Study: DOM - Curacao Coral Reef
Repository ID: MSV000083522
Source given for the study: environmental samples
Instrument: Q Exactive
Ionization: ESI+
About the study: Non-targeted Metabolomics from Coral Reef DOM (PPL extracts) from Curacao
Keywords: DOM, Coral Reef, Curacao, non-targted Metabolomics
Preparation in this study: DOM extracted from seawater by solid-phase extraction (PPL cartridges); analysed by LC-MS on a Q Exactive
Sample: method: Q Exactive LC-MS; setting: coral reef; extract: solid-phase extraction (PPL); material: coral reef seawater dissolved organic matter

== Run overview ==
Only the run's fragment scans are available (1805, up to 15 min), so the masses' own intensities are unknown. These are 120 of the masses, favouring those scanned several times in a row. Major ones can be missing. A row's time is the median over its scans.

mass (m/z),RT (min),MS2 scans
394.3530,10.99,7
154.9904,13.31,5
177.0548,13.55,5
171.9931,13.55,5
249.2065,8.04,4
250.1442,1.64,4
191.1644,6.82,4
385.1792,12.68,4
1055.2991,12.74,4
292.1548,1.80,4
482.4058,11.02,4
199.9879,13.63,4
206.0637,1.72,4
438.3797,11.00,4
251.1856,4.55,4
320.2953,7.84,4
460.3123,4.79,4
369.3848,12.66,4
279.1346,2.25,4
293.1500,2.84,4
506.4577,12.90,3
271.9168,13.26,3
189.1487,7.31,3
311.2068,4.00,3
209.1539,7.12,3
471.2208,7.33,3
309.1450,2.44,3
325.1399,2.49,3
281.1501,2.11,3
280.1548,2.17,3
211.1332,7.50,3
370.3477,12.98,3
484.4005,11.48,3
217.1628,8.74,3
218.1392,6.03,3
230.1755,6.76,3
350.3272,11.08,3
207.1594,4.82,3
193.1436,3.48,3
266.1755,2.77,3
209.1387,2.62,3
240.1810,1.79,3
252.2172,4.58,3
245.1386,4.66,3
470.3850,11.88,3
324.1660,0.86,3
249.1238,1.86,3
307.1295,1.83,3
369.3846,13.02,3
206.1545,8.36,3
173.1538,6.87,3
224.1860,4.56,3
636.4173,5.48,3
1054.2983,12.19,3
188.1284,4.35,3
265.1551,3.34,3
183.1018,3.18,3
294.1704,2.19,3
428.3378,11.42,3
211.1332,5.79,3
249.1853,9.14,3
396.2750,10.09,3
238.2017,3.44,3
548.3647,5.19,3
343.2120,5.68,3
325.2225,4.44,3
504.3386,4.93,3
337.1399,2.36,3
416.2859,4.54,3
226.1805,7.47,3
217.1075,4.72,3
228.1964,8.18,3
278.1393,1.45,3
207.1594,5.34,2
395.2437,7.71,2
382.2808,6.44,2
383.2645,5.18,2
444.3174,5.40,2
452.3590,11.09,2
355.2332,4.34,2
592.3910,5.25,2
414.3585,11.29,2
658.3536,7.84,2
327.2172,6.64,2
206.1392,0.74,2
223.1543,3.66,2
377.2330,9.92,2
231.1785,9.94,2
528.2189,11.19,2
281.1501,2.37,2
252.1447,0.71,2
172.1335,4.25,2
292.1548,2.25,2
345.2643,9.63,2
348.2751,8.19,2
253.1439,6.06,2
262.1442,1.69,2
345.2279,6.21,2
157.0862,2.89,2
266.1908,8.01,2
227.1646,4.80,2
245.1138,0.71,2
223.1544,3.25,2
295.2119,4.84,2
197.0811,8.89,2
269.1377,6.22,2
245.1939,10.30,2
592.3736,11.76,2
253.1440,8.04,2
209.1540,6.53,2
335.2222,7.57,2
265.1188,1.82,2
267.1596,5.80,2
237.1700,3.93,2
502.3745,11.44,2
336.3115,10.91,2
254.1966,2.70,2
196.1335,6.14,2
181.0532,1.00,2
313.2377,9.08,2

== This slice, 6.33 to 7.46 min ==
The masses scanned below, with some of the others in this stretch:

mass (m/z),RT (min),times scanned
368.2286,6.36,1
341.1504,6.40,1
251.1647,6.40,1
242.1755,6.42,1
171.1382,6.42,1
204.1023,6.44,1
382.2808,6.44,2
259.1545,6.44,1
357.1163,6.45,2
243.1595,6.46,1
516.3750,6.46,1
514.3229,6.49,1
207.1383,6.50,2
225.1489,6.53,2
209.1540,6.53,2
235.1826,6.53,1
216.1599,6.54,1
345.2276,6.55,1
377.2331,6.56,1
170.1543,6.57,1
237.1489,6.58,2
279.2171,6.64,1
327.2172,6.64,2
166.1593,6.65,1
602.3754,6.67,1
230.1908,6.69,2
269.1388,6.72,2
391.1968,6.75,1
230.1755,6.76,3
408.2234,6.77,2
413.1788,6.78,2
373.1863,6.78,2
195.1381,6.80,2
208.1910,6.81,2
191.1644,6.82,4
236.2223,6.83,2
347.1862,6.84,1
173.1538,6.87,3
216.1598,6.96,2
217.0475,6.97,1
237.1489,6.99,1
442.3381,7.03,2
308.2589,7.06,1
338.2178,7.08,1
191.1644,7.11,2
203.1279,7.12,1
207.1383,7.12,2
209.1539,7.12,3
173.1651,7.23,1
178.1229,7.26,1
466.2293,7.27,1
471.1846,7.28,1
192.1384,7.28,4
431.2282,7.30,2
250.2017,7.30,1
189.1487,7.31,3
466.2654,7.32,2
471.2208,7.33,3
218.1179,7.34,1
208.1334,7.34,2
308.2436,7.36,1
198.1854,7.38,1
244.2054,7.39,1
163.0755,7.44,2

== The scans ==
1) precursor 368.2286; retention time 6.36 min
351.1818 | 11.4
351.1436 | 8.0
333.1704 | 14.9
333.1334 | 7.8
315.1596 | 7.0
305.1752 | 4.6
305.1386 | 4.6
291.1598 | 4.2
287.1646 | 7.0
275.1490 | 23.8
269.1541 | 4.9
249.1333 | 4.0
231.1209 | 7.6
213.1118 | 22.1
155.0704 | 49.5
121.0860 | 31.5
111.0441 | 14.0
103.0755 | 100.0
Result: [M+NH4]+ of C16H30O8; a weak lead is bis[2-(2-methoxyethoxy)ethyl] hexanedioate, COCCOCCOC(=O)CCCCC(=O)OCCOCCOC or something close to it. Estimated probability 0.51.
Possible structures for C16H30O8 [M+NH4]+ (probability):
  bis[2-(2-methoxyethoxy)ethyl] hexanedioate, COCCOCCOC(=O)CCCCC(=O)OCCOCCOC: 16%
  not listed: 84%
Annotated peaks:
  275.1490: C13H23O6+
  249.1333: C11H21O6+
  155.0704: C8H11O3+
  121.0860: C5H13O3+
  111.0441: C6H7O2+
  103.0755: C5H11O2+

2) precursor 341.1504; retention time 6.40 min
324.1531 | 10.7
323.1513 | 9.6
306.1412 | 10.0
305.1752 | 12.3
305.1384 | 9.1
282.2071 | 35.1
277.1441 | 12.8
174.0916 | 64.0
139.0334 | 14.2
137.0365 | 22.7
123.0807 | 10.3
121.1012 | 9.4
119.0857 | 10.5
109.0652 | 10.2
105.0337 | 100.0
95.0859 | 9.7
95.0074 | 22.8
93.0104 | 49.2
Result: Fragments with one fitting formula: 123.0807 C8H11O+, 121.1012 C9H13+, 119.0857 C9H11+, 109.0652 C7H9O+, 95.0859 C7H11+.

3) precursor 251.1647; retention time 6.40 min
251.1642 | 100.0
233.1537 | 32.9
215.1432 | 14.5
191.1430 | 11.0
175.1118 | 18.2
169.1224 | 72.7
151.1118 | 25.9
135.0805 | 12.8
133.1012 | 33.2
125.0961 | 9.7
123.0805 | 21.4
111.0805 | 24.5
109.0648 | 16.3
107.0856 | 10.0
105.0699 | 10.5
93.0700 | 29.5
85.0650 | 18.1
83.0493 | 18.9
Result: Composition C15H23O3+; not identified further. Estimated probability 1.00.
Annotated peaks:
  251.1642: precursor
  233.1537: C15H21O2+ loss of H2O
  215.1432: C15H19O+ loss of 2 H2O
  191.1430: C13H19O+ loss of C2H4O2
  175.1118: C12H15O+ loss of C3H8O2
  169.1224: C10H17O2+ loss of C5H6O
  151.1118: C10H15O+
  135.0805: C9H11O+
  133.1012: C10H13+
  125.0961: C8H13O+
  123.0805: C8H11O+
  111.0805: C7H11O+
  109.0648: C7H9O+
  107.0856: C8H11+
  105.0699: C8H9+
  93.0700: C7H9+
  85.0650: C5H9O+
  83.0493: C5H7O+

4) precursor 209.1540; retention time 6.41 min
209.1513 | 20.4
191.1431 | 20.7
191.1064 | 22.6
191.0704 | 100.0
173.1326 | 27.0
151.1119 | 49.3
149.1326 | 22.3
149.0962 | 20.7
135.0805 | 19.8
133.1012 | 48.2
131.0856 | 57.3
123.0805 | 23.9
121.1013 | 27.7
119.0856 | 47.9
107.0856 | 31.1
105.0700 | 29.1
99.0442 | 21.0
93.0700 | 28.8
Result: C13H21O2+; most likely C13H20O2 as [M+H]+. No structure assigned. Estimated probability 0.93.
Possible structures for C13H20O2 [M+H]+ (probability):
  CC(=O)C=CC12OC1(C)CCCC2(C)C: 9%
  CC(=O)C=CC1C(C)=CC(O)CC1(C)C: 3%
  not listed: 88%
Annotated peaks:
  209.1513: precursor
  191.1431: C13H19O+ loss of H2O
  173.1326: C13H17+ loss of 2 H2O
  151.1119: C10H15O+ loss of C3H6O
  149.1326: C11H17+ loss of C2H4O2
  149.0962: C10H13O+ loss of C3H8O
  135.0805: C9H11O+ loss of C4H10O
  133.1012: C10H13+ loss of C3H8O2
  131.0856: C10H11+
  123.0805: C8H11O+ loss of C5H10O
  121.1013: C9H13+ loss of C4H8O2
  119.0856: C9H11+ loss of C4H10O2
  107.0856: C8H11+
  105.0700: C8H9+
  99.0442: C5H7O2+
  93.0700: C7H9+

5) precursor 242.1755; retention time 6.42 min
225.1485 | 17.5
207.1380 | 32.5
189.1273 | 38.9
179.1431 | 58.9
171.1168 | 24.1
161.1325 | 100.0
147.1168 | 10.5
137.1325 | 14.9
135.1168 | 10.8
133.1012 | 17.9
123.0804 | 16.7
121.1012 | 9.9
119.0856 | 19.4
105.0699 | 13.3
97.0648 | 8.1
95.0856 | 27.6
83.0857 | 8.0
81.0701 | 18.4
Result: Composition C13H24NO3+; not identified further. Estimated probability 0.99.
Annotated peaks:
  225.1485: C13H21O3+ loss of NH3
  207.1380: C13H19O2+ loss of H2O + NH3
  189.1273: C13H17O+ loss of 2 H2O + NH3
  179.1431: C12H19O+ loss of CH5NO2
  171.1168: C13H15+
  161.1325: C12H17+
  147.1168: C11H15+
  137.1325: C10H17+
  135.1168: C10H15+
  133.1012: C10H13+
  123.0804: C8H11O+
  121.1012: C9H13+
  119.0856: C9H11+
  105.0699: C8H9+
  97.0648: C6H9O+
  95.0856: C7H11+
  83.0857: C6H11+
  81.0701: C6H9+

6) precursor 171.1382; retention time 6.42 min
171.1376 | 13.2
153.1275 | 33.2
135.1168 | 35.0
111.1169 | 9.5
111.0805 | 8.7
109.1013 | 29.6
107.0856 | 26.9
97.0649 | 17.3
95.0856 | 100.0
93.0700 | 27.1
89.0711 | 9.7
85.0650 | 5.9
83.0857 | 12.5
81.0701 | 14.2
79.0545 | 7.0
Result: C10H19O2+; most likely C10H18O2 as [M+H]+. No structure assigned. Estimated probability 0.99.
Possible structures for C10H18O2 [M+H]+ (probability):
  3-propan-2-ylheptane-2,6-dione, CC(=O)CCC(C(C)=O)C(C)C: 21%
  delta-Decalactone, CCCCCC1CCCC(=O)O1: 8%
  decane-2,9-dione, CC(=O)CCCCCCC(C)=O: 4%
  not listed: 67%
Annotated peaks:
  171.1376: precursor
  153.1275: C10H17O+ loss of H2O
  135.1168: C10H15+ loss of 2 H2O
  111.1169: C8H15+ loss of C2H4O2
  111.0805: C7H11O+ loss of C3H8O
  109.1013: C8H13+ loss of C2H6O2
  107.0856: C8H11+
  97.0649: C6H9O+ loss of C4H10O
  95.0856: C7H11+ loss of C3H8O2
  93.0700: C7H9+
  85.0650: C5H9O+ loss of C5H10O
  83.0857: C6H11+ loss of C4H8O2
  81.0701: C6H9+ loss of C4H10O2
  79.0545: C6H7+

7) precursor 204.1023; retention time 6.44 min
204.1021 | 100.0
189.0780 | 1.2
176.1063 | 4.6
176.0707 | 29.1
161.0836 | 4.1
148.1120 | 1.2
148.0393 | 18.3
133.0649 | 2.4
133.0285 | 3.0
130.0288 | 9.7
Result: Composition C12H14NO2+; not identified further. Estimated probability 0.98.
Annotated peaks:
  204.1021: precursor
  176.1063: C11H14NO+ loss of CO
  176.0707: C10H10NO2+ loss of C2H4
  161.0836: C10H11NO+•
  148.1120: C10H14N+ loss of C2O2
  148.0393: C8H6NO2+ loss of C4H8
  133.0649: C9H9O+ loss of C3H5NO
  133.0285: C8H5O2+ loss of C4H9N

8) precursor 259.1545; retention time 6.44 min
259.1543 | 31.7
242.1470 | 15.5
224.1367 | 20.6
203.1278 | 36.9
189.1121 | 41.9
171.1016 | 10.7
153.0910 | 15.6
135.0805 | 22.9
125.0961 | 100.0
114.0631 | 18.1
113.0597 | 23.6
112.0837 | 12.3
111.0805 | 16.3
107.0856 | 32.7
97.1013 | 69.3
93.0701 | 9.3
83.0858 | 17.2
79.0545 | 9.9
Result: Composition C13H23O5+; not identified further. Estimated probability 1.00.
Annotated peaks:
  259.1543: precursor
  203.1278: C10H19O4+ loss of C3H4O
  189.1121: C9H17O4+ loss of C4H6O
  171.1016: C9H15O3+ loss of C4H8O2
  153.0910: C9H13O2+
  135.0805: C9H11O+
  125.0961: C8H13O+
  113.0597: C6H9O2+
  111.0805: C7H11O+
  107.0856: C8H11+
  97.1013: C7H13+
  93.0701: C7H9+
  83.0858: C6H11+
  79.0545: C6H7+

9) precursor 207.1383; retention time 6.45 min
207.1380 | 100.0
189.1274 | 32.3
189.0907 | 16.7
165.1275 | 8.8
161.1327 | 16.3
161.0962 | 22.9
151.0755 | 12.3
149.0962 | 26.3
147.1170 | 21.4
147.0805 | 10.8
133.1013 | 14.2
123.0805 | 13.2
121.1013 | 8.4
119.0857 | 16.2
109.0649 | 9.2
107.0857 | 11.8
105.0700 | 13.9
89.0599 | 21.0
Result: Composition C13H19O2+; not identified further. Estimated probability 1.00.
Annotated peaks:
  207.1380: precursor
  189.1274: C13H17O+ loss of H2O
  165.1275: C11H17O+ loss of C2H2O
  161.1327: C12H17+ loss of CH2O2
  161.0962: C11H13O+ loss of C2H6O
  151.0755: C9H11O2+ loss of C4H8
  149.0962: C10H13O+ loss of C3H6O
  147.1170: C11H15+ loss of C2H4O2
  147.0805: C10H11O+ loss of C3H8O
  133.1013: C10H13+ loss of C3H6O2
  123.0805: C8H11O+ loss of C5H8O
  121.1013: C9H13+ loss of C4H6O2
  119.0857: C9H11+ loss of C4H8O2
  109.0649: C7H9O+ loss of C6H10O
  107.0857: C8H11+
  105.0700: C8H9+

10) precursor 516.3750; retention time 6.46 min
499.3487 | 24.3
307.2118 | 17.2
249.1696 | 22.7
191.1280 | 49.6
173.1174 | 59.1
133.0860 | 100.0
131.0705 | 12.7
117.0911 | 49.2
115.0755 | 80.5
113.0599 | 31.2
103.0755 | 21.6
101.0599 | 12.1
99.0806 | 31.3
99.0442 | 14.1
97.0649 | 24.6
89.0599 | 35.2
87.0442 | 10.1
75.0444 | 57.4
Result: C24H54NO10+; most likely C24H50O10 as [M+NH4]+. No structure assigned. Estimated probability 0.94.
Annotated peaks:
  499.3487: C24H51O10+ loss of NH3
  249.1696: C12H25O5+
  191.1280: C9H19O4+
  173.1174: C9H17O3+
  133.0860: C6H13O3+
  131.0705: C6H11O3+
  117.0911: C6H13O2+
  115.0755: C6H11O2+
  113.0599: C6H9O2+
  103.0755: C5H11O2+
  101.0599: C5H9O2+
  99.0806: C6H11O+
  99.0442: C5H7O2+
  97.0649: C6H9O+
  89.0599: C4H9O2+
  87.0442: C4H7O2+
  75.0444: C3H7O2+

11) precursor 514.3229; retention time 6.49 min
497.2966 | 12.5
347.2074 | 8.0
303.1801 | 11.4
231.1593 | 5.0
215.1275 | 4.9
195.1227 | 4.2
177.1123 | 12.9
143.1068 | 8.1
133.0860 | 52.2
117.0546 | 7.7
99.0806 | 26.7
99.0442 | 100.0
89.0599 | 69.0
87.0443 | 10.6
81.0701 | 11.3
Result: C23H48NO11+; most likely C23H44O11 as [M+NH4]+. No structure assigned. Estimated probability 0.96.
Annotated peaks:
  497.2966: C23H45O11+ loss of NH3
  231.1593: C12H23O4+
  215.1275: C11H19O4+
  195.1227: C8H19O5+
  177.1123: C8H17O4+
  143.1068: C8H15O2+
  133.0860: C6H13O3+
  117.0546: C5H9O3+
  99.0806: C6H11O+
  99.0442: C5H7O2+
  89.0599: C4H9O2+
  87.0443: C4H7O2+
  81.0701: C6H9+

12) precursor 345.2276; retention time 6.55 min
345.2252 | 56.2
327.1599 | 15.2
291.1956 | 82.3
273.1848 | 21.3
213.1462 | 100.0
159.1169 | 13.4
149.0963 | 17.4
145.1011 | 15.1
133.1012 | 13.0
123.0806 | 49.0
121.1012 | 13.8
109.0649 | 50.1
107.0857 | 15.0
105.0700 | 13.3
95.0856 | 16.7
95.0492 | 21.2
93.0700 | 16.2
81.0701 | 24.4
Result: Precursor loses 3 H2O to 291.1956. Fragments with one fitting formula: 145.1011 C11H13+, 133.1012 C10H13+, 123.0806 C8H11O+, 121.1012 C9H13+, 109.0649 C7H9O+, 107.0857 C8H11+, 105.0700 C8H9+, 95.0856 C7H11+, 95.0492 C6H7O+, 93.0700 C7H9+, 81.0701 C6H9+.

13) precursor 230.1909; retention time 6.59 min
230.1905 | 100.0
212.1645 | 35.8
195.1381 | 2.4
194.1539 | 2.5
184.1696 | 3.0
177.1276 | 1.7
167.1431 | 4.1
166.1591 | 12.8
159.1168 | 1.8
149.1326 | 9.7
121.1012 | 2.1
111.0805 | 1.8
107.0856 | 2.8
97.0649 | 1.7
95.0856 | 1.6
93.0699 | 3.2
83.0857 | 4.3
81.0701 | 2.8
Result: Fragments with one fitting formula: 149.1326 C11H17+, 121.1012 C9H13+, 107.0856 C8H11+, 93.0699 C7H9+, 83.0857 C6H11+, 81.0701 C6H9+.

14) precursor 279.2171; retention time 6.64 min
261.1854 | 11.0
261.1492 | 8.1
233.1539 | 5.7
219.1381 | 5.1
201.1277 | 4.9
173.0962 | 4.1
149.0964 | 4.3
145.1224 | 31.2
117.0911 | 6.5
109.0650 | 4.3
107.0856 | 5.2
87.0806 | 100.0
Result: [M+H]+ of C14H30O5; a weak lead is CCOCC(C)OCC(C)OCC(C)OCC(C)O or something close to it. Estimated probability 0.50.
Possible structures for C14H30O5 [M+H]+ (probability):
  CCOCC(C)OCC(C)OCC(C)OCC(C)O: 37%
  2-[2-[2-(2-ethoxypropoxy)propoxy]propoxy]propan-1-ol, CCOC(C)COC(C)COC(C)COC(C)CO: 11%
  not listed: 52%
Annotated peaks:
  149.0964: C10H13O+
  145.1224: C8H17O2+
  117.0911: C6H13O2+
  109.0650: C7H9O+
  107.0856: C8H11+
  87.0806: C5H11O+

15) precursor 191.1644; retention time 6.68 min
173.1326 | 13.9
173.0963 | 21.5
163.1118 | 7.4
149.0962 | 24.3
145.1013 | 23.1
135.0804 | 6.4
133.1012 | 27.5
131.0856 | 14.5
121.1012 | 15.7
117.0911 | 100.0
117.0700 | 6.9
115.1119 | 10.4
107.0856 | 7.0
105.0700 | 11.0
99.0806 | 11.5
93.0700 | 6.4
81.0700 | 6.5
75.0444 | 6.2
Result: Fragments with one fitting formula: 117.0911 C6H13O2+, 115.1119 C7H15O+, 75.0444 C3H7O2+. Tentative formulas, best first: C10H23O3+, score 0.15.

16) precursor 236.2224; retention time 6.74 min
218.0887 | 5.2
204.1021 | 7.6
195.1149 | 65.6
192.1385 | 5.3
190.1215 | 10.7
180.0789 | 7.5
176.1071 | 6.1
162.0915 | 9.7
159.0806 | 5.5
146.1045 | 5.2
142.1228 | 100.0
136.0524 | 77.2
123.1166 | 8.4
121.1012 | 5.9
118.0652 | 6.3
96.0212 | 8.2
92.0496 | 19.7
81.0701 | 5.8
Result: No annotation.

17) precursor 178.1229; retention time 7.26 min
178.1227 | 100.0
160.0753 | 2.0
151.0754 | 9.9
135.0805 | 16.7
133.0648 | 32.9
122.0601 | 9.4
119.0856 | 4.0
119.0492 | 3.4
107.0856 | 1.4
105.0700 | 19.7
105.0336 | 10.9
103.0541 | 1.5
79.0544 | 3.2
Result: C11H16NO+; most likely C11H15NO as [M+H]+. No structure assigned. Estimated probability 0.86.
Annotated peaks:
  178.1227: precursor
  135.0805: C9H11O+ loss of C2H5N
  133.0648: C9H9O+ loss of C2H7N
  122.0601: C7H8NO+ loss of C4H8
  119.0856: C9H11+ loss of C2H5NO
  119.0492: C8H7O+ loss of C3H9N
  107.0856: C8H11+ loss of C3H5NO
  105.0700: C8H9+ loss of C3H7NO
  105.0336: C7H5O+ loss of C4H11N
  103.0541: C8H7+ loss of C3H9NO
  79.0544: C6H7+ loss of C5H9NO

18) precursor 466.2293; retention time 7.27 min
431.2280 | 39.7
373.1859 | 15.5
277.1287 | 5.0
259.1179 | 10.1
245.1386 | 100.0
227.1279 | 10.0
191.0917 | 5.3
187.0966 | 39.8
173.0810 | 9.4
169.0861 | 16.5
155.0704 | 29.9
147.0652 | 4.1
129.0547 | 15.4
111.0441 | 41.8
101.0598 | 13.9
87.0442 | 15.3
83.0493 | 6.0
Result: Best ion formula, uncertain: C20H36NO11+. Estimated probability 0.68.
Possible structures for C20H32O11 [M+NH4]+ (probability):
  CC(O)CC(=O)OC(C)CC(=O)OC(C)CC(=O)OC(C)CC(=O)OC(C)CC(=O)O: 36%
  not listed: 64%
Annotated peaks:
  373.1859: C18H29O8+ loss of C2H7NO3
  277.1287: C12H21O7+
  259.1179: C12H19O6+
  245.1386: C12H21O5+
  227.1279: C12H19O4+
  191.0917: C8H15O5+
  187.0966: C9H15O4+
  173.0810: C8H13O4+
  169.0861: C9H13O3+
  155.0704: C8H11O3+
  147.0652: C6H11O4+
  129.0547: C6H9O3+
  111.0441: C6H7O2+
  101.0598: C5H9O2+
  87.0442: C4H7O2+
  83.0493: C5H7O+

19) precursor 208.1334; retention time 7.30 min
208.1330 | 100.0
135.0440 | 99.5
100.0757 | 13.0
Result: Composition C12H18NO2+; not identified further. Estimated probability 1.00.
Annotated peaks:
  208.1330: precursor
  135.0440: C8H7O2+ loss of C4H11N
  100.0757: C5H10NO+

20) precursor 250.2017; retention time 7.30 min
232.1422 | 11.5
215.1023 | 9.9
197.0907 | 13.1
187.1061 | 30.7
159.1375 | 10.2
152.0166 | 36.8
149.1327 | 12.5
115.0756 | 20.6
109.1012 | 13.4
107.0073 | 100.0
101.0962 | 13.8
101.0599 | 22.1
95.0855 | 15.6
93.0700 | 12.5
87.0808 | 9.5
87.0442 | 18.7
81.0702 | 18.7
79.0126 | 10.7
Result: Precursor loses C3H9NO2 to 159.1375. Fragments with one fitting formula: 101.0962 C6H13O+, 87.0808 C5H11O+.

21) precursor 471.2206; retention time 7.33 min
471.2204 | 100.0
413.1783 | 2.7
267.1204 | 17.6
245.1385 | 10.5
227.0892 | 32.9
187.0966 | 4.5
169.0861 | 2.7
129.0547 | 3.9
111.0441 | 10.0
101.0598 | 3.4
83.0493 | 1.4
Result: C21H36NaO10+; most likely C21H36O10 as [M+Na]+. No structure assigned. Estimated probability 0.99.
Annotated peaks:
  471.2204: precursor
  413.1783: C18H30NaO9+ loss of C3H6O
  267.1204: C12H20NaO5+
  245.1385: C12H21O5+
  227.0892: C9H16NaO5+
  187.0966: C9H15O4+
  169.0861: C9H13O3+
  129.0547: C6H9O3+
  111.0441: C6H7O2+
  101.0598: C5H9O2+
  83.0493: C5H7O+

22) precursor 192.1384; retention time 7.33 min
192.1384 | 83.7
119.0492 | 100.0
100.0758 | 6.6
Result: Composition C12H18NO+; not identified further. Estimated probability 1.00.
Annotated peaks:
  192.1384: precursor
  119.0492: C8H7O+ loss of C4H11N
  100.0758: C5H10NO+ loss of C7H8

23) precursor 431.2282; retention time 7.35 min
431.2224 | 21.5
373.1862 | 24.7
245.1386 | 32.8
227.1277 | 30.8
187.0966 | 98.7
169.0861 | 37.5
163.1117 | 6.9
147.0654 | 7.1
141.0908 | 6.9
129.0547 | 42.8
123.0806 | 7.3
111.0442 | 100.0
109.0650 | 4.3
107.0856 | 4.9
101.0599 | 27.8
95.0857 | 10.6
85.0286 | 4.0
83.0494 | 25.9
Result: C21H35O9+; most likely C21H34O9 as [M+H]+. No structure assigned. Estimated probability 0.84.
Annotated peaks:
  373.1862: C18H29O8+ loss of C3H6O
  245.1386: C12H21O5+
  227.1277: C12H19O4+
  187.0966: C9H15O4+
  169.0861: C9H13O3+
  163.1117: C11H15O+
  147.0654: C6H11O4+
  141.0908: C8H13O2+
  129.0547: C6H9O3+
  123.0806: C8H11O+
  111.0442: C6H7O2+
  109.0650: C7H9O+
  107.0856: C8H11+
  101.0599: C5H9O2+
  95.0857: C7H11+
  85.0286: C4H5O2+
  83.0494: C5H7O+

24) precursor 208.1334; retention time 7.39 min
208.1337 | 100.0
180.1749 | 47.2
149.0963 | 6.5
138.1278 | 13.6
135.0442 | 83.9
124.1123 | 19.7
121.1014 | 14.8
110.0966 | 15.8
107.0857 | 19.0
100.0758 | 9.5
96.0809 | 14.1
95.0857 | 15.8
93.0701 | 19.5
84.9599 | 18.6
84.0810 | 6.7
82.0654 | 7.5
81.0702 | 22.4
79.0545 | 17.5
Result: Composition C12H18NO2+; not identified further. Estimated probability 1.00.
Annotated peaks:
  208.1337: precursor
  149.0963: C10H13O+ loss of C2H5NO
  138.1278: C9H16N+ loss of C3H2O2
  135.0442: C8H7O2+ loss of C4H11N
  124.1123: C8H14N+ loss of C4H4O2
  121.1014: C9H13+ loss of C3H5NO2
  110.0966: C7H12N+ loss of C5H6O2
  107.0857: C8H11+
  100.0758: C5H10NO+
  96.0809: C6H10N+
  95.0857: C7H11+
  93.0701: C7H9+
  84.0810: C5H10N+
  82.0654: C5H8N+
  81.0702: C6H9+
  79.0545: C6H7+

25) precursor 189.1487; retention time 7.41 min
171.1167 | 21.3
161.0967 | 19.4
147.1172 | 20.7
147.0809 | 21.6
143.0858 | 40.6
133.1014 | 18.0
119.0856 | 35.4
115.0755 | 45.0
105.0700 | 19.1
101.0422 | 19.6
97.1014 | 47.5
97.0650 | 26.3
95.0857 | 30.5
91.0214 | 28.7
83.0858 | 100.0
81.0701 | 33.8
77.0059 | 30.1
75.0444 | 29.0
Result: C10H21O3+; most likely C10H20O3 as [M+H]+. No structure assigned. Estimated probability 0.94.
Annotated peaks:
  119.0856: C9H11+
  115.0755: C6H11O2+ loss of C4H10O
  105.0700: C8H9+
  97.1014: C7H13+ loss of C3H8O3
  97.0650: C6H9O+
  95.0857: C7H11+
  83.0858: C6H11+
  81.0701: C6H9+
  75.0444: C3H7O2+

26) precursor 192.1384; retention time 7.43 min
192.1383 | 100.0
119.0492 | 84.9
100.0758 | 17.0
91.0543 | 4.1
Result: C12H17NO, seen as [M+H]+; assigned to DEET, CCN(CC)C(=O)c1cccc(C)c1. Estimated probability 0.94. Likely class: Benzene and substituted derivatives.
Possible structures for C12H17NO [M+H]+ (probability):
  DEET, CCN(CC)C(=O)c1cccc(C)c1: 94%
  not listed: 6%
Annotated peaks:
  192.1383: precursor
  119.0492: C8H7O+ loss of C4H11N
  100.0758: C5H10NO+ loss of C7H8
  91.0543: C7H7+

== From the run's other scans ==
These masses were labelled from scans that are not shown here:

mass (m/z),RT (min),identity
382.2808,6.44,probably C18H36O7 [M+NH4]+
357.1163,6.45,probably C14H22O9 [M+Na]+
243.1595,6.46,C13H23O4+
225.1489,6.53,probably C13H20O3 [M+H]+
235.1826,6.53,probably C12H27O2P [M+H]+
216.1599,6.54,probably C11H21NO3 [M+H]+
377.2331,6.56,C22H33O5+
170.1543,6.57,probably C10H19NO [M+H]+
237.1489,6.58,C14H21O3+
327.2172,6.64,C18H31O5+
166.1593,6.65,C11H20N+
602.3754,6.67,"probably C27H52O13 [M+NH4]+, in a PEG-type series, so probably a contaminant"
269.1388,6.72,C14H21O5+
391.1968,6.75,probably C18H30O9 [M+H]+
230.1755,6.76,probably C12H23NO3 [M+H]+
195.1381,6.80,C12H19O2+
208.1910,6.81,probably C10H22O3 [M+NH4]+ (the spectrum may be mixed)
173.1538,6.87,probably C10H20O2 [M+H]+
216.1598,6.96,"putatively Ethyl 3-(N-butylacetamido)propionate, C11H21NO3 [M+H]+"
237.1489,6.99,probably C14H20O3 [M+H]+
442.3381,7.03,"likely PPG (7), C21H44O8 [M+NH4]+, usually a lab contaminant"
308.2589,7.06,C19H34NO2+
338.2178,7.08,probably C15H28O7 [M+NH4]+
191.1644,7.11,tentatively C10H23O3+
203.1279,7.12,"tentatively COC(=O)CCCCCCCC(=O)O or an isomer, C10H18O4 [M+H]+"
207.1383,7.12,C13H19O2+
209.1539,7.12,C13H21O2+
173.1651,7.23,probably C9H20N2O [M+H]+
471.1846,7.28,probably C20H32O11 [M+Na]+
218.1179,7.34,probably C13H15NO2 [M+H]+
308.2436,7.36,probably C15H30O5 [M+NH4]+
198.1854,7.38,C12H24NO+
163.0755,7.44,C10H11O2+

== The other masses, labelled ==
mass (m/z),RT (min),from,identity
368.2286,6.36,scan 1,"tentatively bis[2-(2-methoxyethoxy)ethyl] hexanedioate or an isomer, C16H30O8 [M+NH4]+"
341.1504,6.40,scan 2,not assigned
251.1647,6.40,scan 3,C15H23O3+
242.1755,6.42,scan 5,C13H24NO3+
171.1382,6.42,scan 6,probably C10H18O2 [M+H]+
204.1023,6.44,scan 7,C12H14NO2+
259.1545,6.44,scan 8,C13H23O5+
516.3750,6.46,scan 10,probably C24H50O10 [M+NH4]+
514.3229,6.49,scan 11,"probably C23H44O11 [M+NH4]+, in a PEG-type series, so probably a contaminant"
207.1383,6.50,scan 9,C13H19O2+
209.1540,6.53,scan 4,probably C13H20O2 [M+H]+
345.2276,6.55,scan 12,not assigned
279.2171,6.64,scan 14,"tentatively CCOCC(C)OCC(C)OCC(C)OCC(C)O or an isomer, C14H30O5 [M+H]+, usually a lab contaminant"
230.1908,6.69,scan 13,not assigned
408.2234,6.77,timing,probably [M+NH4]+ of the molecule that gives 391.1968 (C18H30O9)
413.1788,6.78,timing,probably [M+Na]+ of the molecule that gives 391.1968 (C18H30O9)
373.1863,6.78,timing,probably [M+H-H2O]+ of the molecule that gives 391.1968 (C18H30O9)
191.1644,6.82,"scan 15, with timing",probably [M+H]+ of the molecule that gives 208.1910 (C10H22O3)
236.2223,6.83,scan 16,not assigned
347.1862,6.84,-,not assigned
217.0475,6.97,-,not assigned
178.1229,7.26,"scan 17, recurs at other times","probably C11H15NO [M+H]+ (perhaps background, or a peak's tail)"
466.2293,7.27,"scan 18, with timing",probably [M+NH4]+ of the molecule that gives 471.1846 (C20H32O11)
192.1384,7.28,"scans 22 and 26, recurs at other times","DEET, C12H17NO [M+H]+ (perhaps background, or a peak's tail)"
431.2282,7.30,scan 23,probably C21H34O9 [M+H]+
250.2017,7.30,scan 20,not assigned
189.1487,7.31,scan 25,probably C10H20O3 [M+H]+
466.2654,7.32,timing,probably [M+NH4]+ of the molecule that gives 471.2208 (C21H36O10)
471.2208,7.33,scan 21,probably C21H36O10 [M+Na]+
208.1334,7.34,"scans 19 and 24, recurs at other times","C12H18NO2+ (perhaps background, or a peak's tail)"
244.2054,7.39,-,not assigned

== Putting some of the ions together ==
- At 6.75 min, 4 masses probably come from one molecule, C18H30O9: 391.1968 [M+H]+, 413.1788 [M+Na]+, 408.2234 [M+NH4]+ and 373.1863 [M+H-H2O]+.
- At 6.81 min, 2 masses probably come from one molecule, C10H22O3: 208.1910 [M+NH4]+ and 191.1644 [M+H]+.
- At 7.28 min, 2 masses probably come from one molecule, C20H32O11: 471.1846 [M+Na]+ and 466.2293 [M+NH4]+.
- At 7.33 min, 2 masses probably come from one molecule, C21H36O10: 471.2208 [M+Na]+ and 466.2654 [M+NH4]+.